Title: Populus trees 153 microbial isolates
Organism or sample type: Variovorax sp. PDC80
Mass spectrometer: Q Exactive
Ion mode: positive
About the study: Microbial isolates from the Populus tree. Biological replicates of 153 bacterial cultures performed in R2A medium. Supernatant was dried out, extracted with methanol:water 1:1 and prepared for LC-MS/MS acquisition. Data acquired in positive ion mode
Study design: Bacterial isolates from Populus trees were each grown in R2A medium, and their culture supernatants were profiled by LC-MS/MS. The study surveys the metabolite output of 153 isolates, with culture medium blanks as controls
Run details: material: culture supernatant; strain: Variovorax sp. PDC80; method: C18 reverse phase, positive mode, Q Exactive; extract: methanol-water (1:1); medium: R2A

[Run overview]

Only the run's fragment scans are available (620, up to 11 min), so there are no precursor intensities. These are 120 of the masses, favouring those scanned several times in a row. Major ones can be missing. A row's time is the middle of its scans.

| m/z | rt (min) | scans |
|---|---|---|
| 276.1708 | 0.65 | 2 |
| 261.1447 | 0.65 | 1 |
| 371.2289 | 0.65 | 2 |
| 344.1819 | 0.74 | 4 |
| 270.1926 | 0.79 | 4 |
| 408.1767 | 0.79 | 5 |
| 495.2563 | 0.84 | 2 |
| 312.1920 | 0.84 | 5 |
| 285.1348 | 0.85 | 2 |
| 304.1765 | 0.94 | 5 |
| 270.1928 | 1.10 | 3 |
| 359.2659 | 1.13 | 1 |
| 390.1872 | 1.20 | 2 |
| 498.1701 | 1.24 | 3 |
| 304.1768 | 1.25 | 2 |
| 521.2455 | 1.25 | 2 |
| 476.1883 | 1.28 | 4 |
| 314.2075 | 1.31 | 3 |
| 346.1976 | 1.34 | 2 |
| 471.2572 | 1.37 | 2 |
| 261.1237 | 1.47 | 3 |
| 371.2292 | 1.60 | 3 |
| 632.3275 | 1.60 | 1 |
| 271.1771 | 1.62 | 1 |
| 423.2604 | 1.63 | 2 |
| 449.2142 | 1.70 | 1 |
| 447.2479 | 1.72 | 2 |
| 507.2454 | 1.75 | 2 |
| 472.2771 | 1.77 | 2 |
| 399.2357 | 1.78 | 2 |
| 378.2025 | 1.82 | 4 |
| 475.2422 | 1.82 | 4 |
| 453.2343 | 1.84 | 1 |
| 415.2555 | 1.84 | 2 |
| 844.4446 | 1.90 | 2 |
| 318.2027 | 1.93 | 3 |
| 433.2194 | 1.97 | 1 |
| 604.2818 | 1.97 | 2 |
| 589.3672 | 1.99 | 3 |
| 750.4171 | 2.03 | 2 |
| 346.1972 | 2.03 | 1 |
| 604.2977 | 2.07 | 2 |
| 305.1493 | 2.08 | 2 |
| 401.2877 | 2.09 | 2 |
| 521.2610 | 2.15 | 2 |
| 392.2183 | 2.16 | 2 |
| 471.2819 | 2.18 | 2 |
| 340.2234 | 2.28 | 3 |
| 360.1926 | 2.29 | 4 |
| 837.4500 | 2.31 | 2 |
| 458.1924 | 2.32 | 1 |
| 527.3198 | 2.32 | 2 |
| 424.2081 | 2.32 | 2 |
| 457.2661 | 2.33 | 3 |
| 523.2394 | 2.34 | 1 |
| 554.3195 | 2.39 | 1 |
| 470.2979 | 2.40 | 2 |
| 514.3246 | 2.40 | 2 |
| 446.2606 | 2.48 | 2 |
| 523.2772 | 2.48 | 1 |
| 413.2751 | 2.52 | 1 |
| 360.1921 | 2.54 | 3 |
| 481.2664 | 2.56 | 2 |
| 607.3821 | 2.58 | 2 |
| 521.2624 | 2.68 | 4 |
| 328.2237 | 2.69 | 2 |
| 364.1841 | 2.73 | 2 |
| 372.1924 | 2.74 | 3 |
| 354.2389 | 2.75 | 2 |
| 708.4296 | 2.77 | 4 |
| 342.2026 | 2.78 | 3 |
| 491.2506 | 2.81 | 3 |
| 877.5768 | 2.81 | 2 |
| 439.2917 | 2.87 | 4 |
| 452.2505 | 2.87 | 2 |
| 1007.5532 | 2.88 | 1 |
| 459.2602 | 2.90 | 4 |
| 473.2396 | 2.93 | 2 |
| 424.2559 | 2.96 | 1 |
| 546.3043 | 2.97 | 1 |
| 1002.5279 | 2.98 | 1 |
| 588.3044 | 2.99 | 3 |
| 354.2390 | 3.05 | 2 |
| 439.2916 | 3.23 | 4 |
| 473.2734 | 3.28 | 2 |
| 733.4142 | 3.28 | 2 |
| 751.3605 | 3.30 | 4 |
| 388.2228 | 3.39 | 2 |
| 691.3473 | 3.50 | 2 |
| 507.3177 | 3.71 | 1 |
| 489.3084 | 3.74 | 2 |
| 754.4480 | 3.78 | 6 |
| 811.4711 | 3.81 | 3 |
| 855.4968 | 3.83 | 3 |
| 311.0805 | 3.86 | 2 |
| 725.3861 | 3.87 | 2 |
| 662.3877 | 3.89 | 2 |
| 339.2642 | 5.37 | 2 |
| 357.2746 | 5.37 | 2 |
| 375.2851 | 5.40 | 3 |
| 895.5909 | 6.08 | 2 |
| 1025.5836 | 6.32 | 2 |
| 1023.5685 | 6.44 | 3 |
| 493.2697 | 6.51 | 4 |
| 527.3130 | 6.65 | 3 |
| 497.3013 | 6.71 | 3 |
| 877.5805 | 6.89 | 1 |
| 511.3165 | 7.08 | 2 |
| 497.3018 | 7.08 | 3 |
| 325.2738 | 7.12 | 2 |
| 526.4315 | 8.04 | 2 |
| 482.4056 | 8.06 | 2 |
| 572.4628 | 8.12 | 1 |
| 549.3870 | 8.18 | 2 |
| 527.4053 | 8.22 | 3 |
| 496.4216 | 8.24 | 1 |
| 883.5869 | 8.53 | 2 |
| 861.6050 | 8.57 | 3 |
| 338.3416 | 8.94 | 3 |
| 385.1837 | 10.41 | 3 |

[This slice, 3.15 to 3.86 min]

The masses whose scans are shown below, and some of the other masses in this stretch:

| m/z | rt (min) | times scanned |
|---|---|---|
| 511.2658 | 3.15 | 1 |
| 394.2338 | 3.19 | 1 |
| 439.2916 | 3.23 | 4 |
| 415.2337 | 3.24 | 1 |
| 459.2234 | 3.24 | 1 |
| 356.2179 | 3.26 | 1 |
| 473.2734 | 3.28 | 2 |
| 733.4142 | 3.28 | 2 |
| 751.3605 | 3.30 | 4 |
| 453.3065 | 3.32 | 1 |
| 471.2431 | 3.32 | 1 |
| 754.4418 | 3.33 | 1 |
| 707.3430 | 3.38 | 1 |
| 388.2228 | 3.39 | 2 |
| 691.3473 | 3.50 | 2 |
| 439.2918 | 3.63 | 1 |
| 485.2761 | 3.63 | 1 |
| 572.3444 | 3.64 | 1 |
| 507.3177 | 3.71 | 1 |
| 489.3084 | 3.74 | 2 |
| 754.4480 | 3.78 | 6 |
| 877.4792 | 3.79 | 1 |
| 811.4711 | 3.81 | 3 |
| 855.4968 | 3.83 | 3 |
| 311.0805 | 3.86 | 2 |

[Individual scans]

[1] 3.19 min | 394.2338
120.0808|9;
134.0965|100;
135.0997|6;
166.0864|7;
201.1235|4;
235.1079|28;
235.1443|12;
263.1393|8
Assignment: Ion C20H32N3O5+, likely [M+H]+ of C20H31N3O5; structure open. Estimated probability 0.71.
Peaks:
- m/z 263.1393 C14H19N2O3+ (C6H13NO2 lost)
- m/z 235.1443 C13H19N2O2+ (C7H13NO3 lost)
- m/z 235.1079 C12H15N2O3+ (C8H17NO2 lost)
- m/z 166.0864 C9H12NO2+
- m/z 134.0965 C9H12N+
- m/z 120.0808 C8H10N+

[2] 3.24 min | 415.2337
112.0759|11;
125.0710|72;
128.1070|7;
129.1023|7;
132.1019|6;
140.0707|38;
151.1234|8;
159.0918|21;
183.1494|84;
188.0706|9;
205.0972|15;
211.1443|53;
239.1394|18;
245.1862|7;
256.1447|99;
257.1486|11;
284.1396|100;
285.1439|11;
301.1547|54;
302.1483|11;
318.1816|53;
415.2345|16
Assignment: Tentatively CCC(C)C(NC(=O)C(Cc1c[nH]c2ccccc12)NC(=O)C1CCCN1)C(=O)O or a related isomer (C22H30N4O4, [M+H]+). Estimated probability 0.51. Likely class: Carboxylic acids and derivatives.
Peaks:
- m/z 415.2345 C22H31N4O4+ precursor
- m/z 318.1816 C17H24N3O3+ (C5H7NO lost)
- m/z 301.1547 C17H21N2O3+ (C5H10N2O lost)
- m/z 284.1396 C16H18N3O2+ (C6H13NO2 lost)
- m/z 256.1447 C15H18N3O+ (C7H13NO3 lost)
- m/z 245.1862 C12H25N2O3+ (C10H6N2O lost)
- m/z 239.1394 C12H19N2O3+ (C10H12N2O lost)
- m/z 211.1443 C11H19N2O2+
- m/z 205.0972 C11H13N2O2+
- m/z 188.0706 C11H10NO2+
- m/z 183.1494 C10H19N2O+
- m/z 159.0918 C10H11N2+
- m/z 151.1234 C9H15N2+
- m/z 140.0707 C7H10NO2+
- m/z 132.1019 C6H14NO2+
- m/z 128.1070 C7H14NO+
- m/z 125.0710 C6H9N2O+
- m/z 112.0759 C6H10NO+

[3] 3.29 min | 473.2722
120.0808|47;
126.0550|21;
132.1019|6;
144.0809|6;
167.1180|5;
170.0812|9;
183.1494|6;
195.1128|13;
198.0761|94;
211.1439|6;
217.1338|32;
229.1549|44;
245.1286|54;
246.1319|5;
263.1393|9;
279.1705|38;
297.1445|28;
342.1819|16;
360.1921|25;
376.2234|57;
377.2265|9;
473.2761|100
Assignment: By mass alone: 170.0812 C8H12NO3+, 167.1180 C9H15N2O+, 144.0809 C10H10N+, 132.1019 C6H14NO2+, 126.0550 C6H8NO2+, 120.0808 C8H10N+. Possible markers: 120.0808 (phenylalanine immonium).

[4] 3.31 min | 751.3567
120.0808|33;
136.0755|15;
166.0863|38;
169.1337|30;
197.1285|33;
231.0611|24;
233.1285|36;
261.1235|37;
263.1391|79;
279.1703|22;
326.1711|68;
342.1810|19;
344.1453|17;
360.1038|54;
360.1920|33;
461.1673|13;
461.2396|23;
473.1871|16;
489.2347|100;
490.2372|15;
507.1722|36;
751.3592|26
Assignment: By mass alone: 169.1337 C9H17N2O+, 136.0755 C8H10NO+, 120.0808 C8H10N+. Possible markers: 136.0755 (tyrosine immonium), 120.0808 (phenylalanine immonium).

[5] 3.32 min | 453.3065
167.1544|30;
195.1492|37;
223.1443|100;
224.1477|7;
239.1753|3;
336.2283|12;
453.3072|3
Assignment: Ion C23H41N4O5+, likely [M+H]+ of C23H40N4O5; structure open. Estimated probability 0.73.
Peaks:
- m/z 453.3072 C23H41N4O5+ precursor
- m/z 336.2283 C18H30N3O3+ (C5H11NO2 lost)
- m/z 223.1443 C12H19N2O2+
- m/z 195.1492 C11H19N2O+
- m/z 167.1544 C10H19N2+

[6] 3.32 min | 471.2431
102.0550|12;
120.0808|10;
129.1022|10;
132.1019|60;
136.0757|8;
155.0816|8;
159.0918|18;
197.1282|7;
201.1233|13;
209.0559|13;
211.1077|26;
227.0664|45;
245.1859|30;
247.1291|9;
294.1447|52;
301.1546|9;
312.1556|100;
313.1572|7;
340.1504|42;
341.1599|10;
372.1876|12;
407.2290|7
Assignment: Best ion formula, uncertain: C21H35N4O8+. Estimated probability 0.58.
Peaks:
- m/z 407.2290 C20H31N4O5+ (CH2O2 + H2O lost)
- m/z 340.1504 C15H22N3O6+ (C6H13NO2 lost)
- m/z 312.1556 C14H22N3O5+ (C7H13NO3 lost)
- m/z 294.1447 C14H20N3O4+ (C7H15NO4 lost)
- m/z 247.1291 C10H19N2O5+
- m/z 245.1859 C12H25N2O3+
- m/z 227.0664 C9H11N2O5+
- m/z 211.1077 C10H15N2O3+
- m/z 209.0559 C9H9N2O4+
- m/z 201.1233 C9H17N2O3+
- m/z 197.1282 C10H17N2O2+
- m/z 159.0918 C10H11N2+
- m/z 155.0816 C7H11N2O2+
- m/z 136.0757 C8H10NO+
- m/z 132.1019 C6H14NO2+
- m/z 120.0808 C8H10N+
- m/z 102.0550 C4H8NO2+

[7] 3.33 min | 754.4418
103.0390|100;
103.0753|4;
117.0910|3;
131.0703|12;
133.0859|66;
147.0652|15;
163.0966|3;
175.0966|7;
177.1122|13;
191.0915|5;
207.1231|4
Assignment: Ion C32H68NO18+, likely [M+NH4]+ of C32H64O18; structure open. Estimated probability 0.87.
Peaks:
- m/z 191.0915 C8H15O5+
- m/z 177.1122 C8H17O4+
- m/z 175.0966 C8H15O4+
- m/z 147.0652 C6H11O4+
- m/z 133.0859 C6H13O3+
- m/z 131.0703 C6H11O3+
- m/z 103.0390 C4H7O3+

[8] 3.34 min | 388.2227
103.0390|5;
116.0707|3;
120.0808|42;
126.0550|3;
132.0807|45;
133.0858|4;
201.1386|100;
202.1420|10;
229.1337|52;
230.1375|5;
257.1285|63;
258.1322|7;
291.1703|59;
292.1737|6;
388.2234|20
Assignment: Ion C21H30N3O4+, likely [M+H]+ of C21H29N3O4; structure open. Estimated probability 0.87. Likely class: Carboxylic acids and derivatives.
Peaks:
- m/z 388.2234 C21H30N3O4+ precursor
- m/z 291.1703 C16H23N2O3+ (C5H7NO lost)
- m/z 257.1285 C15H17N2O2+ (C6H13NO2 lost)
- m/z 229.1337 C14H17N2O+ (C7H13NO3 lost)
- m/z 201.1386 C13H17N2+ (C8H13NO4 lost)
- m/z 132.0807 C9H10N+
- m/z 120.0808 C8H10N+
- m/z 103.0390 C4H7O3+

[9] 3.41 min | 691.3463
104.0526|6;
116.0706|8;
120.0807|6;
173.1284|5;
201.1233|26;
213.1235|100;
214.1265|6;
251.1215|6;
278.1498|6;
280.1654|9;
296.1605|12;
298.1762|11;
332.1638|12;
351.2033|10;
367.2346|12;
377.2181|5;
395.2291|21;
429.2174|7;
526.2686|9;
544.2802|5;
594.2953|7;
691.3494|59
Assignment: Best ion formula, uncertain: C33H51N6O8S+. Estimated probability 0.70.
Peaks:
- m/z 691.3494 C33H51N6O8S+ precursor
- m/z 594.2953 C28H44N5O7S+ (C5H7NO lost)
- m/z 429.2174 C19H33N4O5S+
- m/z 395.2291 C19H31N4O5+
- m/z 367.2346 C18H31N4O4+
- m/z 351.2033 C17H27N4O4+
- m/z 298.1762 C14H24N3O4+
- m/z 296.1605 C14H22N3O4+
- m/z 280.1654 C14H22N3O3+
- m/z 278.1498 C14H20N3O3+
- m/z 251.1215 C13H19N2OS+
- m/z 213.1235 C10H17N2O3+
- m/z 201.1233 C9H17N2O3+
- m/z 173.1284 C8H17N2O2+
- m/z 120.0807 C8H10N+
- m/z 116.0706 C5H10NO2+
- m/z 104.0526 C4H10NS+

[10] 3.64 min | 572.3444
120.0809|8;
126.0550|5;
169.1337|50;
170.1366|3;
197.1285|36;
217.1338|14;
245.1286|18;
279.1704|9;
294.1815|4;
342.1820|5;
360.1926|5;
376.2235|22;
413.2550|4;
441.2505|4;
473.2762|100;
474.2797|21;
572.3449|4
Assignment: Tentatively CC(C)CC(NC(=O)C(Cc1ccccc1)NC(=O)C1CCCN1C(=O)C1CCCN1C(=O)C(N)C(C)C)C(=O)O or a related isomer (C30H45N5O6, [M+H]+). Estimated probability 0.58. Likely class: Polypeptides.
Peaks:
- m/z 572.3449 C30H46N5O6+ precursor
- m/z 473.2762 C25H37N4O5+ (C5H9NO lost)
- m/z 376.2235 C20H30N3O4+ (C10H16N2O2 lost)
- m/z 360.1926 C19H26N3O4+
- m/z 342.1820 C19H24N3O3+
- m/z 279.1704 C15H23N2O3+
- m/z 245.1286 C14H17N2O2+
- m/z 217.1338 C13H17N2O+
- m/z 197.1285 C10H17N2O2+
- m/z 169.1337 C9H17N2O+
- m/z 126.0550 C6H8NO2+
- m/z 120.0809 C8H10N+

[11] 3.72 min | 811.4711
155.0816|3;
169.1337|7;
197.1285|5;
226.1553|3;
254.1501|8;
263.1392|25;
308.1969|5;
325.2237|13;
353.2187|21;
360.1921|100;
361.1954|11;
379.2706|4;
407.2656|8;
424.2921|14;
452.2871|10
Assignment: Best ion formula, uncertain: C41H63N8O9+. Estimated probability 0.76.
Peaks:
- m/z 308.1969 C16H26N3O3+
- m/z 263.1392 C14H19N2O3+
- m/z 254.1501 C12H20N3O3+
- m/z 197.1285 C10H17N2O2+
- m/z 169.1337 C9H17N2O+

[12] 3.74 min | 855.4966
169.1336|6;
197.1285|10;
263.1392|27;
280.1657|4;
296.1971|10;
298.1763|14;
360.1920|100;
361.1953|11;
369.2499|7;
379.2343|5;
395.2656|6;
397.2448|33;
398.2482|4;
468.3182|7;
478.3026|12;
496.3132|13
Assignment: Tentatively CC(C)C(NC(=O)C(NC(=O)C1CCCN1C(=O)C(N)C(C)O)C(C)C)C(=O)NC(C(=O)N1CCCC1C(=O)N1CCCC1C(=O)NC(Cc1ccccc1)C(=O)O)C(C)C or a related isomer (C43H66N8O10, [M+H]+). Estimated probability 0.63. Likely class: Polypeptides.
Peaks:
- m/z 360.1920 C19H26N3O4+
- m/z 298.1763 C14H24N3O4+
- m/z 296.1971 C15H26N3O3+
- m/z 280.1657 C14H22N3O3+
- m/z 263.1392 C14H19N2O3+
- m/z 197.1285 C10H17N2O2+
- m/z 169.1336 C9H17N2O+

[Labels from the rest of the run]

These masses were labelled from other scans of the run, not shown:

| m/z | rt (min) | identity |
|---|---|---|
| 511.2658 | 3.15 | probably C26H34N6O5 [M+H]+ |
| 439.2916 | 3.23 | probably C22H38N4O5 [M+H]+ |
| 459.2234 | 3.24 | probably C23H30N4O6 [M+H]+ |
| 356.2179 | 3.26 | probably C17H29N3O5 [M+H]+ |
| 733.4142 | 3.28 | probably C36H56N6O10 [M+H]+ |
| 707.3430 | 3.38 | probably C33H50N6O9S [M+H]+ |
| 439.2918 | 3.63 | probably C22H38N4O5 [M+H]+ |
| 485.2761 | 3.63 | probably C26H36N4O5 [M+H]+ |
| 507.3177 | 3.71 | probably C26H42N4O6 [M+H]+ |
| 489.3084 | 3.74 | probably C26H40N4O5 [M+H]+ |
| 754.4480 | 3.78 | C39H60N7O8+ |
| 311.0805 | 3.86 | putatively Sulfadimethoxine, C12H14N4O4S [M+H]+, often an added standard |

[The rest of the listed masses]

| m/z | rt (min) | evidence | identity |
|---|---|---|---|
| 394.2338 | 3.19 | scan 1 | probably C20H31N3O5 [M+H]+ |
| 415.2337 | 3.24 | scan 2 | tentatively CCC(C)C(NC(=O)C(Cc1c[nH]c2ccccc12)NC(=O)C1CCCN1)C(=O)O or an isomer, C22H30N4O4 [M+H]+ |
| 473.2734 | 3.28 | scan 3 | unknown |
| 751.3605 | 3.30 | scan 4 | unknown |
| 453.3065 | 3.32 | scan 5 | probably C23H40N4O5 [M+H]+ |
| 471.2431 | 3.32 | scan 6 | tentatively C21H35N4O8+ |
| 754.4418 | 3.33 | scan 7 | probably C32H64O18 [M+NH4]+ |
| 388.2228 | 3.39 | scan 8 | probably C21H29N3O4 [M+H]+ |
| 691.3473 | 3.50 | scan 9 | tentatively C33H51N6O8S+ |
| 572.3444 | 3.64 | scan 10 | tentatively CC(C)CC(NC(=O)C(Cc1ccccc1)NC(=O)C1CCCN1C(=O)C1CCCN1C(=O)C(N)C(C)C)C(=O)O or an isomer, C30H45N5O6 [M+H]+ |
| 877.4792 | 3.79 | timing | probably [M+Na]+ of the molecule that gives 855.4968 (C43H66N8O10) |
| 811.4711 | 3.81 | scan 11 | tentatively C41H63N8O9+ |
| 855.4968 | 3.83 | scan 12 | tentatively CC(C)C(NC(=O)C(NC(=O)C1CCCN1C(=O)C(N)C(C)O)C(C)C)C(=O)NC(C(=O)N1CCCC1C(=O)N1CCCC1C(=O)NC(Cc1ccccc1)C(=O)O)C(C)C or an isomer, C43H66N8O10 [M+H]+ |

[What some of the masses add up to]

- At 3.83 min, 2 masses probably come from one molecule, tentatively CC(C)C(NC(=O)C(NC(=O)C1CCCN1C(=O)C(N)C(C)O)C(C)C)C(=O)NC(C(=O)N1CCCC1C(=O)N1CCCC1C(=O)NC(Cc1ccccc1)C(=O)O)C(C)C or an isomer (C43H66N8O10): 855.4968 [M+H]+ and 877.4792 [M+Na]+.